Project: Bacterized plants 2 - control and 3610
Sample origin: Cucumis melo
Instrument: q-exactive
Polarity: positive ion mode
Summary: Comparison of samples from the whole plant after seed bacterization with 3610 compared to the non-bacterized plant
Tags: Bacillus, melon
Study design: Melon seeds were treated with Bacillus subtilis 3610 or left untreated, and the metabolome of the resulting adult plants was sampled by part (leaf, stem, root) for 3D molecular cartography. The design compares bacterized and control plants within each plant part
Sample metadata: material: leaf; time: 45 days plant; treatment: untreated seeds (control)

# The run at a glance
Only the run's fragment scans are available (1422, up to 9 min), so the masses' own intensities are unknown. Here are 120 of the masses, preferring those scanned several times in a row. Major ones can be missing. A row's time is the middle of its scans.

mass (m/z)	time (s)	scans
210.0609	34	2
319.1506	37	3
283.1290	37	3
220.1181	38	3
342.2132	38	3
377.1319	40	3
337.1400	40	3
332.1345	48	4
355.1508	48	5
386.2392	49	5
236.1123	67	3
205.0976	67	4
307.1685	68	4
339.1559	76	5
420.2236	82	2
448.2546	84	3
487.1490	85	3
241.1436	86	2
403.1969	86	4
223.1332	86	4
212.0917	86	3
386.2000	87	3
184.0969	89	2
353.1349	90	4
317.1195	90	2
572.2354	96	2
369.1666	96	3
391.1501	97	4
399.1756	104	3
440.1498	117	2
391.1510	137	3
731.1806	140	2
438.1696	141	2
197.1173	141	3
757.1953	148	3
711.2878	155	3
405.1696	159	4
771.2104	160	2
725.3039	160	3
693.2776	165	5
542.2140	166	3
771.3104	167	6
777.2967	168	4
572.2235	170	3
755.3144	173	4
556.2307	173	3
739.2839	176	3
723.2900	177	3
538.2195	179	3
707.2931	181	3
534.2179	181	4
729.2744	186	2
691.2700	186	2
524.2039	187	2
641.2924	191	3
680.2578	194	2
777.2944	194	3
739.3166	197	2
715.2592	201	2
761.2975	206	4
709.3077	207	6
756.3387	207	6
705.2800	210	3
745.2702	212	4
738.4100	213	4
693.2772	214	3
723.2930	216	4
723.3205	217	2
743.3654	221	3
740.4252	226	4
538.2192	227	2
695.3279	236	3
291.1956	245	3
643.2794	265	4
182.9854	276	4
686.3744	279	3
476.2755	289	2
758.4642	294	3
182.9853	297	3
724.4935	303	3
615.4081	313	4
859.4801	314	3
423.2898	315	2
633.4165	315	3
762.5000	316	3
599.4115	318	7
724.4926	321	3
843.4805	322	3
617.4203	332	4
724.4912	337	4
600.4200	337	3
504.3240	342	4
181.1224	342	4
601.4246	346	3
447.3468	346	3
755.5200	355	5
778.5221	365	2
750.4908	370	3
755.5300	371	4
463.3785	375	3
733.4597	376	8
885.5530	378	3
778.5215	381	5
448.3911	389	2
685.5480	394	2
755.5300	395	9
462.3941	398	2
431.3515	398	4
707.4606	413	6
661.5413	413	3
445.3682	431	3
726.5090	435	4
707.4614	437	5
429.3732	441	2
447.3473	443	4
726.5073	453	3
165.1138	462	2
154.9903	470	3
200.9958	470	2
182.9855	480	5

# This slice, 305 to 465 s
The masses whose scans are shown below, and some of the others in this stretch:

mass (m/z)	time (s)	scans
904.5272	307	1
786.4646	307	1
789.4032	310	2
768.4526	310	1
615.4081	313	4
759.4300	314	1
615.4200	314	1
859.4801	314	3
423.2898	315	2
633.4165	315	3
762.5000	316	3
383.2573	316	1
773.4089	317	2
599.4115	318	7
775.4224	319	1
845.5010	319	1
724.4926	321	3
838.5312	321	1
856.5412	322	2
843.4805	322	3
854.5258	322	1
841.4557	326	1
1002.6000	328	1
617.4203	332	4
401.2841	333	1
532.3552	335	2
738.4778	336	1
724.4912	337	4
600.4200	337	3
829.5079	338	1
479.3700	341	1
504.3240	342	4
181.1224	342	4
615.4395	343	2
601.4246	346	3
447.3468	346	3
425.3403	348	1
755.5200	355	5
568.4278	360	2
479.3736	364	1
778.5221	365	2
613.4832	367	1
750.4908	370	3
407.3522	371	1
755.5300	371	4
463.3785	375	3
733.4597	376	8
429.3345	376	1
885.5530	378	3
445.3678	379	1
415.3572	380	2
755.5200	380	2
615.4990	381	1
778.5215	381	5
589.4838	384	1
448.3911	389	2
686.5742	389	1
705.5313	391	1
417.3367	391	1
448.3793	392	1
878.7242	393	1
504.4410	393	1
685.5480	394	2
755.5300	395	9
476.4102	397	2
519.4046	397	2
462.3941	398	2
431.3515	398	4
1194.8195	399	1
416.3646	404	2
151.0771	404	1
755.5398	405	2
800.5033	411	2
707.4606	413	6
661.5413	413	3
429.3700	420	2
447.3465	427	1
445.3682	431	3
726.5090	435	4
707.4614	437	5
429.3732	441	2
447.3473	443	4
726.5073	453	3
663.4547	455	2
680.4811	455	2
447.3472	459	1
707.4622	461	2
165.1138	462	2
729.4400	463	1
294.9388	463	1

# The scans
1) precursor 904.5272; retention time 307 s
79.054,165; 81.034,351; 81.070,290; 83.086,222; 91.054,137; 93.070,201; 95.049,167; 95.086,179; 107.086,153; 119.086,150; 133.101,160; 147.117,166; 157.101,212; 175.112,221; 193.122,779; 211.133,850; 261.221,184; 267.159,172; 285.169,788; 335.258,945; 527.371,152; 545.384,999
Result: Ion C45H78NO17+, likely [M+NH4]+ of C45H74O17; structure open. Estimated probability 0.96.
Peaks: 79.054 = C6H7+ | 81.034 = C5H5O+ | 81.070 = C6H9+ | 83.086 = C6H11+ | 91.054 = C7H7+ | 93.070 = C7H9+ | 95.049 = C6H7O+ | 95.086 = C7H11+ | 107.086 = C8H11+ | 119.086 = C9H11+ | 133.101 = C10H13+ | 147.117 = C11H15+ | 157.101 = C12H13+ | 175.112 = C12H15O+ | 193.122 = C12H17O2+ | 211.133 = C12H19O3+ | 261.221 = C18H29O+ | 267.159 = C15H23O4+ | 285.169 = C15H25O5+ | 335.258 = C21H35O3+ | 527.371 = C33H51O5+ | 545.384 = C33H53O6+

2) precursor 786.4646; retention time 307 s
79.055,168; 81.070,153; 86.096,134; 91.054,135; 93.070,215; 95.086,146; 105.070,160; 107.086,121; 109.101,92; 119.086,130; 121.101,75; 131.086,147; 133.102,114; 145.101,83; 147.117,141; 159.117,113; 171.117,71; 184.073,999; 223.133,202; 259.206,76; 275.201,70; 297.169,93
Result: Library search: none. No confident formula. Fragments with one fitting formula: 171.117 C13H15+, 159.117 C12H15+, 147.117 C11H15+, 145.101 C11H13+, 133.102 C10H13+, 131.086 C10H11+, 121.101 C9H13+, 119.086 C9H11+, 109.101 C8H13+, 107.086 C8H11+, 105.070 C8H9+, 95.086 C7H11+, 93.070 C7H9+, 91.054 C7H7+, 86.096 C5H12N+, 81.070 C6H9+, 79.055 C6H7+.

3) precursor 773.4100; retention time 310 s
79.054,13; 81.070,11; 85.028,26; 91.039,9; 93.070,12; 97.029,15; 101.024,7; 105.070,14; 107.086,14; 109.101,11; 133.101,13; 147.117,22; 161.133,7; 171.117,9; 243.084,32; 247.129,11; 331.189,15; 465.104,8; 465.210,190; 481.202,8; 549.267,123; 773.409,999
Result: Ion formula probably C40H62NaO13+. Estimated probability 0.56.
Peaks: 79.054 = C6H7+ | 81.070 = C6H9+ | 85.028 = C4H5O2+ | 91.039 = C3H7O3+ | 93.070 = C7H9+ | 97.029 = C5H5O2+ | 105.070 = C8H9+ | 107.086 = C8H11+ | 109.101 = C8H13+ | 133.101 = C10H13+ | 147.117 = C11H15+ | 171.117 = C13H15+ | 243.084 = C9H16NaO6+ | 247.129 = C13H20NaO3+ | 331.189 = C18H28NaO4+ | 465.210 = C22H34NaO9+ | 773.409 = precursor

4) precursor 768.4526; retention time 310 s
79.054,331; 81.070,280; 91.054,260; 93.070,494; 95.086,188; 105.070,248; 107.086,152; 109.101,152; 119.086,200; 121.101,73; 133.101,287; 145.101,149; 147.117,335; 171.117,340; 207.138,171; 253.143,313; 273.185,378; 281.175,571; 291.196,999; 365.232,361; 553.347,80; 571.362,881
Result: Ion C40H66NO13+, likely [M+NH4]+ of C40H62O13; structure open. Estimated probability 0.75.
Peaks: 79.054 = C6H7+ | 81.070 = C6H9+ | 91.054 = C7H7+ | 93.070 = C7H9+ | 95.086 = C7H11+ | 105.070 = C8H9+ | 107.086 = C8H11+ | 109.101 = C8H13+ | 119.086 = C9H11+ | 121.101 = C9H13+ | 133.101 = C10H13+ | 145.101 = C11H13+ | 147.117 = C11H15+ | 171.117 = C13H15+ | 207.138 = C13H19O2+ | 253.143 = C14H21O4+ | 273.185 = C18H25O2+ | 281.175 = C16H25O4+ | 291.196 = C18H27O3+ | 365.232 = C21H33O5+ | 571.362 = C34H51O7+

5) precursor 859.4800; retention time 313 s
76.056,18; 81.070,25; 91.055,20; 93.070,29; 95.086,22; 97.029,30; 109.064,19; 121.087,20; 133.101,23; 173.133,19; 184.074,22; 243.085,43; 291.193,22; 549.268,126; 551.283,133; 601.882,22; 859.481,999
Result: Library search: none. No confident formula. Fragments with one fitting formula: 173.133 C13H17+, 133.101 C10H13+, 97.029 C5H5O2+, 95.086 C7H11+, 93.070 C7H9+, 91.055 C7H7+, 81.070 C6H9+.

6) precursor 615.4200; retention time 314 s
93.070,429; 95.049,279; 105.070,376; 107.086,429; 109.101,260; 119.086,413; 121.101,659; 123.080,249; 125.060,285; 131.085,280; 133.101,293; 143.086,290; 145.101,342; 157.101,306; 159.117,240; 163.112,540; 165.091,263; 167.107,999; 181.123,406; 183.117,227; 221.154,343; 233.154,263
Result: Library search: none. Formula candidates: C44H55O2+ 0.41. Fragments with one fitting formula: 163.112 C11H15O+, 159.117 C12H15+, 157.101 C12H13+, 145.101 C11H13+, 143.086 C11H11+, 133.101 C10H13+, 131.085 C10H11+, 125.060 C7H9O2+, 123.080 C8H11O+, 121.101 C9H13+, 119.086 C9H11+, 109.101 C8H13+, 107.086 C8H11+, 105.070 C8H9+, 95.049 C6H7O+, 93.070 C7H9+.

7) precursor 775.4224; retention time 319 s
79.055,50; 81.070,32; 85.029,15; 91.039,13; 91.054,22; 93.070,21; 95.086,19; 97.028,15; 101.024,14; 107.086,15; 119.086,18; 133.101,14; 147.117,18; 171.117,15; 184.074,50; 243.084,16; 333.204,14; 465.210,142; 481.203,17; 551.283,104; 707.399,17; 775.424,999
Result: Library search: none. No confident formula. Fragments with one fitting formula: 171.117 C13H15+, 147.117 C11H15+, 133.101 C10H13+, 119.086 C9H11+, 107.086 C8H11+, 101.024 C4H5O3+, 97.028 C5H5O2+, 95.086 C7H11+, 93.070 C7H9+, 91.054 C7H7+, 91.039 C3H7O3+, 85.029 C4H5O2+, 81.070 C6H9+, 79.055 C6H7+. Possible markers: 91.054 (benzyl or tropylium).

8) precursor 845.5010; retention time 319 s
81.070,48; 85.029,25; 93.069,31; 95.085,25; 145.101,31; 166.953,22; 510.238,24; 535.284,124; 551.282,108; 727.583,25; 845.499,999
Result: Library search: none. No confident formula. Fragments with one fitting formula: 145.101 C11H13+, 95.085 C7H11+, 93.069 C7H9+, 85.029 C4H5O2+, 81.070 C6H9+.

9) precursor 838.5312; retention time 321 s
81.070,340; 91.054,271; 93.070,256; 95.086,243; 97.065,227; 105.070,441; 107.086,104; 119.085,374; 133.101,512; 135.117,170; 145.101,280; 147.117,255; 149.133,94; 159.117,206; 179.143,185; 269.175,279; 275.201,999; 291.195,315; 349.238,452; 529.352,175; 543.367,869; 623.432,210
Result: Ion formula probably C45H76NO13+. Estimated probability 0.51.
Peaks: 81.070 = C6H9+ | 91.054 = C7H7+ | 93.070 = C7H9+ | 95.086 = C7H11+ | 97.065 = C6H9O+ | 105.070 = C8H9+ | 107.086 = C8H11+ | 119.085 = C9H11+ | 133.101 = C10H13+ | 135.117 = C10H15+ | 145.101 = C11H13+ | 147.117 = C11H15+ | 149.133 = C11H17+ | 159.117 = C12H15+ | 179.143 = C12H19O+ | 269.175 = C15H25O4+ | 275.201 = C18H27O2+ | 291.195 = C18H27O3+ | 349.238 = C21H33O4+ | 529.352 = C32H49O6+ | 543.367 = C33H51O6+

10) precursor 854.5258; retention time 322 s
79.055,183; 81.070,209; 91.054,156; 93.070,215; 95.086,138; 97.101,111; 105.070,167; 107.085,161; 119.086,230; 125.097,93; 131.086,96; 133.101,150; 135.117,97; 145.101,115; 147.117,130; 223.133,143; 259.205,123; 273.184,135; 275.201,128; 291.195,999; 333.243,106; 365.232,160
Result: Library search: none. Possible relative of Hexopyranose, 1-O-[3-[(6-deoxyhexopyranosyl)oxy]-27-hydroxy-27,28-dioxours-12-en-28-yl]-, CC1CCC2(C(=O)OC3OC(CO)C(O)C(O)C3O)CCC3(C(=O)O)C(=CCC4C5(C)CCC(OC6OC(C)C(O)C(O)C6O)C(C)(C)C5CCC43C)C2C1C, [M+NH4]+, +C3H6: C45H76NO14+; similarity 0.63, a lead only. No confident formula. Fragments with one fitting formula: 147.117 C11H15+, 145.101 C11H13+, 135.117 C10H15+, 133.101 C10H13+, 131.086 C10H11+, 125.097 C8H13O+, 119.086 C9H11+, 107.085 C8H11+, 105.070 C8H9+, 97.101 C7H13+, 95.086 C7H11+, 93.070 C7H9+, 91.054 C7H7+, 81.070 C6H9+, 79.055 C6H7+. Possible markers: 91.054 (benzyl or tropylium).

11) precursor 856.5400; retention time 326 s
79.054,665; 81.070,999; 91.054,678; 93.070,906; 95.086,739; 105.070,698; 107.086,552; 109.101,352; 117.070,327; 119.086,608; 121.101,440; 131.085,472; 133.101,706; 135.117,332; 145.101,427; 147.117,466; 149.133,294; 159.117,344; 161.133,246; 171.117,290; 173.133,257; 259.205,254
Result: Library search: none. No confident formula. Fragments with one fitting formula: 173.133 C13H17+, 171.117 C13H15+, 161.133 C12H17+, 159.117 C12H15+, 149.133 C11H17+, 147.117 C11H15+, 145.101 C11H13+, 135.117 C10H15+, 133.101 C10H13+, 131.085 C10H11+, 121.101 C9H13+, 119.086 C9H11+, 117.070 C9H9+, 109.101 C8H13+, 107.086 C8H11+, 105.070 C8H9+, 95.086 C7H11+, 93.070 C7H9+, 91.054 C7H7+, 81.070 C6H9+, 79.054 C6H7+. Possible markers: 91.054 (benzyl or tropylium).

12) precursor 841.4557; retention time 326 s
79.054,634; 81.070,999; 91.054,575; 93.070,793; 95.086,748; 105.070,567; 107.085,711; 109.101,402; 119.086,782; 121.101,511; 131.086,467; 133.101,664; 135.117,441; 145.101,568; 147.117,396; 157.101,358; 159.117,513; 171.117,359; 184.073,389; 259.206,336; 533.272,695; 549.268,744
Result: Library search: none. No confident formula. Fragments with one fitting formula: 171.117 C13H15+, 159.117 C12H15+, 157.101 C12H13+, 147.117 C11H15+, 145.101 C11H13+, 135.117 C10H15+, 133.101 C10H13+, 131.086 C10H11+, 121.101 C9H13+, 119.086 C9H11+, 109.101 C8H13+, 107.085 C8H11+, 105.070 C8H9+, 95.086 C7H11+, 93.070 C7H9+, 91.054 C7H7+, 81.070 C6H9+, 79.054 C6H7+. Possible markers: 91.054 (benzyl or tropylium).

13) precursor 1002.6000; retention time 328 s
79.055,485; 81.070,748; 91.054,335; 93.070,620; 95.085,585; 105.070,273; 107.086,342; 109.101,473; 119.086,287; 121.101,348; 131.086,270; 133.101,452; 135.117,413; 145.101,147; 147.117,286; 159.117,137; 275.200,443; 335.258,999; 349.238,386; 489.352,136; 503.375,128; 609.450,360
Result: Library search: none. No confident formula. Fragments with one fitting formula: 159.117 C12H15+, 147.117 C11H15+, 145.101 C11H13+, 135.117 C10H15+, 133.101 C10H13+, 131.086 C10H11+, 121.101 C9H13+, 119.086 C9H11+, 109.101 C8H13+, 107.086 C8H11+, 105.070 C8H9+, 95.085 C7H11+, 93.070 C7H9+, 91.054 C7H7+, 81.070 C6H9+, 79.055 C6H7+. Possible markers: 91.054 (benzyl or tropylium).

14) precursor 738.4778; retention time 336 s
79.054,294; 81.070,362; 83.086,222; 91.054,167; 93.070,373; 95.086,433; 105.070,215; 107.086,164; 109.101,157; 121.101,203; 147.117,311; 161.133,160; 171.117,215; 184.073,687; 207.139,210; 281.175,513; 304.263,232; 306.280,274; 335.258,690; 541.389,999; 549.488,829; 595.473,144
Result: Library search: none. Formula candidates: C40H68NO11+ 0.48. Fragments with one fitting formula: 171.117 C13H15+, 161.133 C12H17+, 147.117 C11H15+, 121.101 C9H13+, 109.101 C8H13+, 107.086 C8H11+, 105.070 C8H9+, 95.086 C7H11+, 93.070 C7H9+, 91.054 C7H7+, 83.086 C6H11+, 81.070 C6H9+, 79.054 C6H7+. Possible markers: 91.054 (benzyl or tropylium).

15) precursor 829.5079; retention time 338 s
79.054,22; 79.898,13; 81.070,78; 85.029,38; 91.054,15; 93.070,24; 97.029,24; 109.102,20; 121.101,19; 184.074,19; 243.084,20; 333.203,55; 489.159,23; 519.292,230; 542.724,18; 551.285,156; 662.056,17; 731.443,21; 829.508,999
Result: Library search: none. No confident formula. Fragments with one fitting formula: 121.101 C9H13+, 109.102 C8H13+, 97.029 C5H5O2+, 93.070 C7H9+, 91.054 C7H7+, 85.029 C4H5O2+, 81.070 C6H9+, 79.054 C6H7+.

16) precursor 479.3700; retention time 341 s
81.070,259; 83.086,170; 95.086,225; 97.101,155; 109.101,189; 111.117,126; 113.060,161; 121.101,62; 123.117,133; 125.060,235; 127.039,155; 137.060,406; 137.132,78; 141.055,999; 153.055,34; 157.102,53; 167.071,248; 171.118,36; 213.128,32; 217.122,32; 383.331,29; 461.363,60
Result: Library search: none. No confident formula. Fragments with one fitting formula: 141.055 C7H9O3+, 137.132 C10H17+, 127.039 C6H7O3+, 125.060 C7H9O2+, 123.117 C9H15+, 121.101 C9H13+, 113.060 C6H9O2+, 111.117 C8H15+, 109.101 C8H13+, 97.101 C7H13+, 95.086 C7H11+, 83.086 C6H11+, 81.070 C6H9+.

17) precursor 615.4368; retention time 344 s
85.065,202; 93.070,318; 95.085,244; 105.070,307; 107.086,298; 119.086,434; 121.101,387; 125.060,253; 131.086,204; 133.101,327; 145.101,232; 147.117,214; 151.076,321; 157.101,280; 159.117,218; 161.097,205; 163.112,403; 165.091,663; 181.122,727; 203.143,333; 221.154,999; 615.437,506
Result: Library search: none. No confident formula. Fragments with one fitting formula: 163.112 C11H15O+, 159.117 C12H15+, 157.101 C12H13+, 147.117 C11H15+, 145.101 C11H13+, 133.101 C10H13+, 131.086 C10H11+, 125.060 C7H9O2+, 121.101 C9H13+, 119.086 C9H11+, 107.086 C8H11+, 105.070 C8H9+, 95.085 C7H11+, 93.070 C7H9+, 85.065 C5H9O+.

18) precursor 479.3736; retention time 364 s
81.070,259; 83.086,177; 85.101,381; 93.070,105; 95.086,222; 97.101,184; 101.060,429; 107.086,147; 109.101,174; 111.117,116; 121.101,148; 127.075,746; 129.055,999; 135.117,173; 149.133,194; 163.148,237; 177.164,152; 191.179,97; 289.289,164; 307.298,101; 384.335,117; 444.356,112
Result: Ion formula probably C29H51O5+. Estimated probability 0.77.
Peaks: 81.070 = C6H9+ | 83.086 = C6H11+ | 85.101 = C6H13+ | 93.070 = C7H9+ | 95.086 = C7H11+ | 97.101 = C7H13+ | 101.060 = C5H9O2+ | 107.086 = C8H11+ | 109.101 = C8H13+ | 111.117 = C8H15+ | 121.101 = C9H13+ | 127.075 = C7H11O2+ | 129.055 = C6H9O3+ | 135.117 = C10H15+ | 149.133 = C11H17+ | 163.148 = C12H19+ | 177.164 = C13H21+ | 191.179 = C14H23+ | 289.289 = C21H37+ | 307.298 = C21H39O+

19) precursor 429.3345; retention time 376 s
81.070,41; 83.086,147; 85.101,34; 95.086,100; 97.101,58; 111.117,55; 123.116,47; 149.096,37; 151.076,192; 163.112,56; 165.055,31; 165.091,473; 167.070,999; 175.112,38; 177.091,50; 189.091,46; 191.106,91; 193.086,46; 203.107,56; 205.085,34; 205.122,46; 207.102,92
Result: The ion is C28H45O3+. Estimated probability 0.95. Class: Prenol lipids. A better scan would help confirm this.
Peaks: 81.070 = C6H9+ | 83.086 = C6H11+ | 95.086 = C7H11+ | 97.101 = C7H13+ | 111.117 = C8H15+ | 123.116 = C9H15+ | 151.076 = C9H11O2+ | 163.112 = C11H15O+ | 165.091 = C10H13O2+ | 167.070 = C9H11O3+ | 177.091 = C11H13O2+ | 189.091 = C12H13O2+ | 191.106 = C12H15O2+ | 193.086 = C11H13O3+ | 203.107 = C13H15O2+ | 205.122 = C13H17O2+ | 207.102 = C12H15O3+

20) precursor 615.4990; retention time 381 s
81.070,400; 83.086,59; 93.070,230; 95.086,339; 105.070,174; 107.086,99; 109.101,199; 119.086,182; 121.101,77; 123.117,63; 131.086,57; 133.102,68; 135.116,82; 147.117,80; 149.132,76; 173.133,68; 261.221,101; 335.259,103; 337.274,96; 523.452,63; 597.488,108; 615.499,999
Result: The ion is C39H67O5+. Estimated probability 0.99. Class: Glycerolipids.
Peaks: 81.070 = C6H9+ | 83.086 = C6H11+ | 93.070 = C7H9+ | 95.086 = C7H11+ | 105.070 = C8H9+ | 107.086 = C8H11+ | 109.101 = C8H13+ | 119.086 = C9H11+ | 121.101 = C9H13+ | 123.117 = C9H15+ | 131.086 = C10H11+ | 133.102 = C10H13+ | 135.116 = C10H15+ | 147.117 = C11H15+ | 149.132 = C11H17+ | 173.133 = C13H17+ | 261.221 = C18H29O+ | 335.259 = C21H35O3+ | 337.274 = C21H37O3+ | 523.452 = C36H59O2+ (loss of C3H8O3) | 597.488 = C39H65O4+ (loss of H2O) | 615.499 = precursor

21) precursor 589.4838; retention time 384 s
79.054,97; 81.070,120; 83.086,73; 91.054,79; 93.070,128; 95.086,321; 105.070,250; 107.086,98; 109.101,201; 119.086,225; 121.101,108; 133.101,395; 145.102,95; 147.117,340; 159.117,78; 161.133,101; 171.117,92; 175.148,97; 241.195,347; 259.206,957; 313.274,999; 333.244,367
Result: The ion is C37H65O5+. Estimated probability 0.99. Class: Glycerolipids.
Peaks: 79.054 = C6H7+ | 81.070 = C6H9+ | 83.086 = C6H11+ | 91.054 = C7H7+ | 93.070 = C7H9+ | 95.086 = C7H11+ | 105.070 = C8H9+ | 107.086 = C8H11+ | 109.101 = C8H13+ | 119.086 = C9H11+ | 121.101 = C9H13+ | 133.101 = C10H13+ | 145.102 = C11H13+ | 147.117 = C11H15+ | 159.117 = C12H15+ | 161.133 = C12H17+ | 171.117 = C13H15+ | 175.148 = C13H19+ | 241.195 = C18H25+ | 259.206 = C18H27O+ | 313.274 = C19H37O3+ | 333.244 = C21H33O3+

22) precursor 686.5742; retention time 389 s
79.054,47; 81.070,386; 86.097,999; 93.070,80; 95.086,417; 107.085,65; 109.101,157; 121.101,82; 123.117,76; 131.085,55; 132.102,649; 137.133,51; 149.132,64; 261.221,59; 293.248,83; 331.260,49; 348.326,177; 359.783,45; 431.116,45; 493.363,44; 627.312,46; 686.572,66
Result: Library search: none. Formula candidates: C43H76NO5+ 0.55. If C43H76NO5+: fragments: 348.326 C23H42NO+, 293.248 C19H33O2+, 261.221 C18H29O+, 149.132 C11H17+, 137.133 C10H17+, 131.085 C10H11+, 123.117 C9H15+, 121.101 C9H13+, 109.101 C8H13+, 107.085 C8H11+, 95.086 C7H11+, 93.070 C7H9+, 81.070 C6H9+, 79.054 C6H7+.

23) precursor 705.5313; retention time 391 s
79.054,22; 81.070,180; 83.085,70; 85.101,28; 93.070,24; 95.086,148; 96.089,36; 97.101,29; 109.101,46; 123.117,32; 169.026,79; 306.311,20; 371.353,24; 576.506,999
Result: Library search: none. No confident formula. Fragments with one fitting formula: 95.086 C7H11+, 83.085 C6H11+, 81.070 C6H9+.

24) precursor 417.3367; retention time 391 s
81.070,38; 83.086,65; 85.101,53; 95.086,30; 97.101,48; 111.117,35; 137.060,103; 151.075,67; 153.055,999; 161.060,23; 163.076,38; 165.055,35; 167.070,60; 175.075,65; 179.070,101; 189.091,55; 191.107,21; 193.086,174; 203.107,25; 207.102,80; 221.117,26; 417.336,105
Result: The ion is C27H45O3+. Estimated probability 1.00.
Peaks: 83.086 = C6H11+ | 85.101 = C6H13+ | 97.101 = C7H13+ | 137.060 = C8H9O2+ | 151.075 = C9H11O2+ | 153.055 = C8H9O3+ | 167.070 = C9H11O3+ | 175.075 = C11H11O2+ | 179.070 = C10H11O3+ | 189.091 = C12H13O2+ | 193.086 = C11H13O3+ | 207.102 = C12H15O3+ | 417.336 = precursor

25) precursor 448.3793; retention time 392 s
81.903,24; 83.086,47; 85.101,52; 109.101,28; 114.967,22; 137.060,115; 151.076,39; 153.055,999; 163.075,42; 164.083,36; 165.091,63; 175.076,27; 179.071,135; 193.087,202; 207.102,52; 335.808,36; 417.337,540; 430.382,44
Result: The ion is C28H50NO3+. Another ion of the same compound would help confirm this. Estimated probability 0.91.
Peaks: 83.086 = C6H11+ | 85.101 = C6H13+ | 137.060 = C8H9O2+ | 153.055 = C8H9O3+ | 163.075 = C10H11O2+ | 165.091 = C10H13O2+ | 179.071 = C10H11O3+ | 193.087 = C11H13O3+ | 207.102 = C12H15O3+ | 417.337 = C27H45O3+ (loss of CH5N)

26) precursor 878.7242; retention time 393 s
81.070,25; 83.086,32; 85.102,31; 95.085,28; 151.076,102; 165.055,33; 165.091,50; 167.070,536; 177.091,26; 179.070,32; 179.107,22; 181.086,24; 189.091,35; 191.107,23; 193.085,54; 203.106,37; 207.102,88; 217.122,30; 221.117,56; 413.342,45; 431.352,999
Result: The ion is C56H96NO6+. Another ion of the same compound would help confirm this. Estimated probability 0.92.
Peaks: 151.076 = C9H11O2+ | 165.091 = C10H13O2+ | 167.070 = C9H11O3+ | 193.085 = C11H13O3+ | 207.102 = C12H15O3+ | 221.117 = C13H17O3+ | 413.342 = C28H45O2+ | 431.352 = C28H47O3+

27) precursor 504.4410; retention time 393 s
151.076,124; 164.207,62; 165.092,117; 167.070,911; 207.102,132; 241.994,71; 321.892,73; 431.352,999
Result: Ion formula probably C32H58NO3+. Estimated probability 0.61.
Peaks: 151.076 = C9H11O2+ | 165.092 = C10H13O2+ | 167.070 = C9H11O3+ | 207.102 = C12H15O3+ | 431.352 = C28H47O3+ (loss of C4H11N)

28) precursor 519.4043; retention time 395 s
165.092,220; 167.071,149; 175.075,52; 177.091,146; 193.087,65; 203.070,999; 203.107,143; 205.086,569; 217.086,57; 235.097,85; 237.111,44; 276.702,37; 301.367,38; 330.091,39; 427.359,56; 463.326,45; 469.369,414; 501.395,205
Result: Ion C32H55O5+, likely [M+H]+ of C32H54O5; structure open. Estimated probability 0.89.
Peaks: 165.092 = C10H13O2+ | 167.071 = C9H11O3+ | 175.075 = C11H11O2+ | 177.091 = C11H13O2+ | 203.070 = C12H11O3+ | 203.107 = C13H15O2+ | 205.086 = C12H13O3+ | 217.086 = C13H13O3+ | 235.097 = C13H15O4+ | 237.111 = C13H17O4+ | 469.369 = C31H49O3+ | 501.395 = C32H53O4+ (loss of H2O)

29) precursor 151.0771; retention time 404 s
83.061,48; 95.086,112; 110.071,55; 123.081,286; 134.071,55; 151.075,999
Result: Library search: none. No confident formula. Fragments with one fitting formula: 123.081 C8H11O+, 95.086 C7H11+.

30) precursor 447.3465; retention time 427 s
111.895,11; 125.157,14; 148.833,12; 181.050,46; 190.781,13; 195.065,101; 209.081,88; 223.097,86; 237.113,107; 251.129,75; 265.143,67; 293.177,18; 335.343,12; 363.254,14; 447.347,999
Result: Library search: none. Formula candidates: C28H47O4+ 0.86. If C28H47O4+: assigned ions: 363.254 C22H35O4+, 265.143 C15H21O4+, 251.129 C14H19O4+, 237.113 C13H17O4+, 223.097 C12H15O4+, 209.081 C11H13O4+, 195.065 C10H11O4+, 181.050 C9H9O4+.

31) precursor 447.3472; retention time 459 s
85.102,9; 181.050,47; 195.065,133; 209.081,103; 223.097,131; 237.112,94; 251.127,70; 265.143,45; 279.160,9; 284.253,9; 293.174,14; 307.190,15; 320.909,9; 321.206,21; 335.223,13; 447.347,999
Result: Level 4: C28H46O4 | [M+H]+.
Peaks: 85.102 = C6H13+ | 181.050 = C9H9O4+ | 195.065 = C10H11O4+ | 209.081 = C11H13O4+ | 223.097 = C12H15O4+ | 237.112 = C13H17O4+ | 251.127 = C14H19O4+ | 265.143 = C15H21O4+ | 279.160 = C16H23O4+ | 293.174 = C17H25O4+ | 307.190 = C18H27O4+ | 321.206 = C19H29O4+ | 335.223 = C20H31O4+ | 447.347 = precursor

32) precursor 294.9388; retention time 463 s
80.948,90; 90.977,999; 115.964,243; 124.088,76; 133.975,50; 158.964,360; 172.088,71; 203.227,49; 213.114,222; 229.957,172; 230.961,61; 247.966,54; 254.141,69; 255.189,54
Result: Likely salt cluster ion. Estimated probability 0.80.

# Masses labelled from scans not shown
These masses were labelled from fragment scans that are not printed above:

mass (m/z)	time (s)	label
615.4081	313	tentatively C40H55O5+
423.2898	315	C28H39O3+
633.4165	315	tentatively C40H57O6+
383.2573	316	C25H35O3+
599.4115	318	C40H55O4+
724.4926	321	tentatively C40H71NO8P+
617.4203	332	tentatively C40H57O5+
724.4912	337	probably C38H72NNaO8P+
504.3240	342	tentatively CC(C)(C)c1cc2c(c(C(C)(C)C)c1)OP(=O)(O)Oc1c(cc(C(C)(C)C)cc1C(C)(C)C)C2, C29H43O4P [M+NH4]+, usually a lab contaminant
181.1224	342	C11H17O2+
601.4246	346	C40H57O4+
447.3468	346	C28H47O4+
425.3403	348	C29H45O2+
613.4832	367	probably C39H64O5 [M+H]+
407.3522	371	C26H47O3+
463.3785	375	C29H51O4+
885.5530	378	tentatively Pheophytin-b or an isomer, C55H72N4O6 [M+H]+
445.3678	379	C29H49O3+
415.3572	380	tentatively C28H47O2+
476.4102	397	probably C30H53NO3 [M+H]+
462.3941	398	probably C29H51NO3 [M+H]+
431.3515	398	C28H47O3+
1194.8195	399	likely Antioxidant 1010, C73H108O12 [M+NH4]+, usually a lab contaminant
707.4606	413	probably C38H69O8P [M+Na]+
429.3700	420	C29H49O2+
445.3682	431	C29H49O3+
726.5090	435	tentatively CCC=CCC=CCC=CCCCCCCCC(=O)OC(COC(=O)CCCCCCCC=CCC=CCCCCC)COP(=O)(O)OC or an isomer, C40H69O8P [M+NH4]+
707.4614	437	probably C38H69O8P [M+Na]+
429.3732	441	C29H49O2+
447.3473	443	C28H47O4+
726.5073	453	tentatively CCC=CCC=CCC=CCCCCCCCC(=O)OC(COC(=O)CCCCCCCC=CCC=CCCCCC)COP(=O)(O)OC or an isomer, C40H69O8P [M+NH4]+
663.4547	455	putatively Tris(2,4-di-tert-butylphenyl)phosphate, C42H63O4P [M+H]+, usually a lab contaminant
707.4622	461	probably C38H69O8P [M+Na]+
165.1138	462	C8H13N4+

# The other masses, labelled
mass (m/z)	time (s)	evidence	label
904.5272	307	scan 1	probably C45H74O17 [M+NH4]+
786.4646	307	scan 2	unknown
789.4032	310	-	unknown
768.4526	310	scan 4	probably C40H62O13 [M+NH4]+
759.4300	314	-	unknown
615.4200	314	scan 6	unknown
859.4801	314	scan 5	unknown
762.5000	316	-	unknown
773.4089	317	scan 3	tentatively C40H62NaO13+
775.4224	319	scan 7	unknown
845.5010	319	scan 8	unknown
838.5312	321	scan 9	tentatively C45H76NO13+
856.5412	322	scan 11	unknown
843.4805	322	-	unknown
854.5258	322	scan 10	unknown
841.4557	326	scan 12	unknown
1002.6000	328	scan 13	unknown
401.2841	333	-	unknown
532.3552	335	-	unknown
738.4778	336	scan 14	unknown
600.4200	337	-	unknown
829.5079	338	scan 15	unknown
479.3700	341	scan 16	unknown
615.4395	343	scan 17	unknown
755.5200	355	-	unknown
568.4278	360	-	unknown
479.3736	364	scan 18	tentatively C29H51O5+
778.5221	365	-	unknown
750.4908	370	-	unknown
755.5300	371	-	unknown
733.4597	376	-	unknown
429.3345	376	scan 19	probably C28H45O3+
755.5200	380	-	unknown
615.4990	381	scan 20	C39H67O5+
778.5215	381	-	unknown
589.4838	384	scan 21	C37H65O5+
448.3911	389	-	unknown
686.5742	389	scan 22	unknown
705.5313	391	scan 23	unknown
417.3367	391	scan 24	C27H45O3+
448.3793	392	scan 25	probably C28H50NO3+
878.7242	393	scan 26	probably C56H96NO6+
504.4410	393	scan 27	tentatively C32H58NO3+
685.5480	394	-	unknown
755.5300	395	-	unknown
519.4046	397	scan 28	probably C32H54O5 [M+H]+
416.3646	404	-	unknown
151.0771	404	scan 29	unknown
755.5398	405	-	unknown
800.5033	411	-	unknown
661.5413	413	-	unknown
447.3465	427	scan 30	unknown
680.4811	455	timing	probably [M+NH4]+ of the molecule that gives 663.4547 (putatively Tris(2,4-di-tert-butylphenyl)phosphate), usually a lab contaminant
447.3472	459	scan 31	probably C28H46O4 [M+H]+
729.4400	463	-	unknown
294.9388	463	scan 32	probably a salt cluster ion

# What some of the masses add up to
- At 455 s, 2 masses probably come from one molecule, putatively Tris(2,4-di-tert-butylphenyl)phosphate (C42H63O4P), usually a lab contaminant: 663.4547 [M+H]+ and 680.4811 [M+NH4]+.